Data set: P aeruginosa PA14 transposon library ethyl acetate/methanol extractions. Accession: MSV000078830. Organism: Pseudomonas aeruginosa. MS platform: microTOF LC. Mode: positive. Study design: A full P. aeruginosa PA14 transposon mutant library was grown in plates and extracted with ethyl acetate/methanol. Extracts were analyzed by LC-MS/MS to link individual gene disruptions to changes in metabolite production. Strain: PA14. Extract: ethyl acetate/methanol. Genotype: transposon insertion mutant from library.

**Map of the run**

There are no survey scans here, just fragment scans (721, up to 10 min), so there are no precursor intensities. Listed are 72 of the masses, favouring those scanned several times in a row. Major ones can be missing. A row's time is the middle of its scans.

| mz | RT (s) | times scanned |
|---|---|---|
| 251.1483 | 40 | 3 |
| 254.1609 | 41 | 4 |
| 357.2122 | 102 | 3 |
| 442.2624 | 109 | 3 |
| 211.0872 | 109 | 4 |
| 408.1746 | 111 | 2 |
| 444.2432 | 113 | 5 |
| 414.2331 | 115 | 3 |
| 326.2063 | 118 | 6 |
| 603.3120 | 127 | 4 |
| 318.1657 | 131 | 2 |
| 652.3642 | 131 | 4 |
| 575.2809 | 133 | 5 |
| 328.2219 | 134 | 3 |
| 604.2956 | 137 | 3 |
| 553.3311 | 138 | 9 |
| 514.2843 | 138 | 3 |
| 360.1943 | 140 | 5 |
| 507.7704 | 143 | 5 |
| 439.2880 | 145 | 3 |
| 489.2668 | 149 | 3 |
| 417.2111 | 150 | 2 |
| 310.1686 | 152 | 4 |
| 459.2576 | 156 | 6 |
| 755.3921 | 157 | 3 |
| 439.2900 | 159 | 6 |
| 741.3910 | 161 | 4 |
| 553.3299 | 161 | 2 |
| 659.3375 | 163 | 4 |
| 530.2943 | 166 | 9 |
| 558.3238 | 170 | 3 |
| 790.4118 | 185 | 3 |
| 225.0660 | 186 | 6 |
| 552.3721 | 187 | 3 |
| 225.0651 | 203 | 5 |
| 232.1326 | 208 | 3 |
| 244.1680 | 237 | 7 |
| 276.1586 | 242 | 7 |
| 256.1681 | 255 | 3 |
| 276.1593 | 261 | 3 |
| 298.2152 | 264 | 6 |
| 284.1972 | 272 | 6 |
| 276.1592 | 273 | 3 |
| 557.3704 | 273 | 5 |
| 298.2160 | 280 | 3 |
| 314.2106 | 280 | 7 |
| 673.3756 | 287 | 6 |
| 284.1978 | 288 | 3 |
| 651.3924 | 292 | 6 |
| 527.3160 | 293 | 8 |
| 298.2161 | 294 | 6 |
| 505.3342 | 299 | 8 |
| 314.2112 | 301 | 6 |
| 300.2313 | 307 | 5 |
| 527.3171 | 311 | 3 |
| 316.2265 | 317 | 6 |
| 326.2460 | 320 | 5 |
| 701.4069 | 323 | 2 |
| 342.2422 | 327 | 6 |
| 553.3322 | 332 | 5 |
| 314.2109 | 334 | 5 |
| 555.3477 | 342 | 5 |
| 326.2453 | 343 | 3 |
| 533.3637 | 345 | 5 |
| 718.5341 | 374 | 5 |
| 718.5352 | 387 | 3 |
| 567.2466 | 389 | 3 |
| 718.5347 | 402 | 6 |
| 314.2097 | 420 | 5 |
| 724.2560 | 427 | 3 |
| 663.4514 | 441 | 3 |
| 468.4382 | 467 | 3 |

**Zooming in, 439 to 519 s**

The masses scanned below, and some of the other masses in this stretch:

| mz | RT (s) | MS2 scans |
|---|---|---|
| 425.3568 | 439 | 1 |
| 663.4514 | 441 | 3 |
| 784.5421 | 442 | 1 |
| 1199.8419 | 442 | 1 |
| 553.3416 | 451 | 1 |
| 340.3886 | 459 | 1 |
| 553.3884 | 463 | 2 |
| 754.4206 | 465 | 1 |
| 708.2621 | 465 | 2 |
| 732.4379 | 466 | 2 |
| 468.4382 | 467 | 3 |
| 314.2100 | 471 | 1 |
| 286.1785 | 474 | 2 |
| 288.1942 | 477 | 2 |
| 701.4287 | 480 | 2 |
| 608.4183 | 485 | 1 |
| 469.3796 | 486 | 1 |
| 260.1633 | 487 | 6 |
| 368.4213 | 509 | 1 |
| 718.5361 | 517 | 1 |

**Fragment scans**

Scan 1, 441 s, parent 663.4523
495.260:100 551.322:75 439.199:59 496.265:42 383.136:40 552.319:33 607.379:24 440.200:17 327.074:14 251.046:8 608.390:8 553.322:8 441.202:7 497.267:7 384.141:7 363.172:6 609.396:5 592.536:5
Ion formula probably C42H64O4P+. This scan alone may not settle the call.
Possible structures for C42H63O4P [M+H]+ (probability): Tris(2,4-di-tert-butylphenyl)phosphate, CC(C)(C)c1ccc(OP(=O)(Oc2ccc(C(C)(C)C)cc2C(C)(C)C)Oc2ccc(C(C)(C)C)cc2C(C)(C)C)c(C(C)(C)C)c1, p=0.35; tris(2,6-ditert-butylphenyl) phosphate, CC(C)(C)c1cccc(C(C)(C)C)c1OP(=O)(Oc1c(C(C)(C)C)cccc1C(C)(C)C)Oc1c(C(C)(C)C)cccc1C(C)(C)C, p=0.04; tris(2,3-ditert-butylphenyl) phosphate, CC(C)(C)c1cccc(OP(=O)(Oc2cccc(C(C)(C)C)c2C(C)(C)C)Oc2cccc(C(C)(C)C)c2C(C)(C)C)c1C(C)(C)C, p=0.03; other, p=0.58
Assigned peaks: 551.322: C34H48O4P+ (C8H16 lost); 495.260: C30H40O4P+ (C12H24 lost); 439.199: C26H32O4P+

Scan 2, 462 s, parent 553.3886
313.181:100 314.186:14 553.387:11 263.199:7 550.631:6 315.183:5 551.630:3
Ion C30H58NaO5S+, likely [M+Na]+ of C30H58O5S; structure open.
Possible structures for C30H58O5S [M+Na]+ (probability): Didodecyl 3,3'-sulphinylbispropionate, CCCCCCCCCCCCOC(=O)CC[S+]([O-])CCC(=O)OCCCCCCCCCCCC, p=0.37; other, p=0.63

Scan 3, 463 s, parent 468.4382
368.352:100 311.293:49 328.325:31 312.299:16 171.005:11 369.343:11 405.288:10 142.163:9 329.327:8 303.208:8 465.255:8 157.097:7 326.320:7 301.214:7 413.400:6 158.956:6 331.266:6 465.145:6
[M+H]+ of C29H57NO3; a weak lead is CCCCCCCCCCCCCCCCCC(=O)OCCN1C(C)(C)CC(O)CC1(C)C or something close to it.
Assigned peaks: 413.400: C26H53O3+ (C3H5N lost); 368.352: C23H46NO2+ (C6H12O lost); 311.293: C20H39O2+ (C9H19NO lost)

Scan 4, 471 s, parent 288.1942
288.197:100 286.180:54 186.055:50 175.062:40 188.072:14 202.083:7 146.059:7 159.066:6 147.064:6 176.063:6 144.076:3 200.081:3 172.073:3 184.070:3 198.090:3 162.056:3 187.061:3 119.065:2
Ion formula probably C18H26NO2+.

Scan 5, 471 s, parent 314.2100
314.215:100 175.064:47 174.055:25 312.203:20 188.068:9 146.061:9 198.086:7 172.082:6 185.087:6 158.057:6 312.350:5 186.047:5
Ion formula probably C20H28NO2+. This scan alone may not settle the call.
Assigned peaks: 314.215: C20H28NO2+ precursor; 174.055: C10H8NO2+ (C10H20 lost); 146.061: C9H8NO+ (C11H20O lost)

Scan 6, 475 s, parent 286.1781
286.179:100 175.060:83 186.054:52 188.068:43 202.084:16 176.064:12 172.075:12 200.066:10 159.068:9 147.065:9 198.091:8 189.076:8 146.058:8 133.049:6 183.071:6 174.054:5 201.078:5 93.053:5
Ion formula probably C18H24NO2+. This scan alone may not settle the call.

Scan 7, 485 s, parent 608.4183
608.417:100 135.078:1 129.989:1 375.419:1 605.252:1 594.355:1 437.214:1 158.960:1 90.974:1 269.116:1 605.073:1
Ion formula probably C36H60NNaO3P+. Another ion of the same compound would help confirm this.

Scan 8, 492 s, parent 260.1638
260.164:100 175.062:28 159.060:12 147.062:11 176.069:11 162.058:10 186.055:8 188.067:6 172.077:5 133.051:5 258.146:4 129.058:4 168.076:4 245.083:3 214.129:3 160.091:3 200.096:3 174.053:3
Ion C16H22NO2+, likely [M+H]+ of C16H21NO2; structure open.

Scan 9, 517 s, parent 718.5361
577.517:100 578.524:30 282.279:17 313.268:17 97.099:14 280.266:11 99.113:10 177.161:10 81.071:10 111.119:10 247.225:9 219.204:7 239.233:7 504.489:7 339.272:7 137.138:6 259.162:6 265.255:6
Ion C39H77NO8P+, likely [M+H]+ of C39H76NO8P; structure open. Likely class: Glycerophospholipids.
Assigned peaks: 578.524: C33H73NO4P+ (C6H4O4 lost); 577.517: C37H69O4+ (C2H8NO4P lost); 339.272: C24H35O+; 282.279: C18H36NO+; 280.266: C18H34NO+; 265.255: C18H33O+; 247.225: C14H31O3+; 81.071: C6H9+

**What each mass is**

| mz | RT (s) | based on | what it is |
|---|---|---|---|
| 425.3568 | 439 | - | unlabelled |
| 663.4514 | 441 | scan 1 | tentatively C42H64O4P+ |
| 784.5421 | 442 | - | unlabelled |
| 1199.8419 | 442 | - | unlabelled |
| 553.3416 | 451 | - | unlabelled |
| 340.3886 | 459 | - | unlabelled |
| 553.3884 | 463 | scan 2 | probably C30H58O5S [M+Na]+ |
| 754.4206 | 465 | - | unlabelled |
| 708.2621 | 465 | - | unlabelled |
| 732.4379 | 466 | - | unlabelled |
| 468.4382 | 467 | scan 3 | tentatively CCCCCCCCCCCCCCCCCC(=O)OCCN1C(C)(C)CC(O)CC1(C)C or an isomer, C29H57NO3 [M+H]+, usually a lab contaminant |
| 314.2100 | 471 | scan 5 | tentatively C20H28NO2+ |
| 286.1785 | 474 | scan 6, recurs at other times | tentatively C18H24NO2+ (perhaps background, or a peak's tail) |
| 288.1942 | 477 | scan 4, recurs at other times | tentatively C18H26NO2+ (perhaps background, or a peak's tail) |
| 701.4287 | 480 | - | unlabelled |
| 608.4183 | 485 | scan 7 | tentatively C36H60NNaO3P+ |
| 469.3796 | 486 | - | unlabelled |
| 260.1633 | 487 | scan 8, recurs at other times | probably C16H21NO2 [M+H]+ (perhaps background, or a peak's tail) |
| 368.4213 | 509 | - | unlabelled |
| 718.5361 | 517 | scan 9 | probably C39H76NO8P [M+H]+ |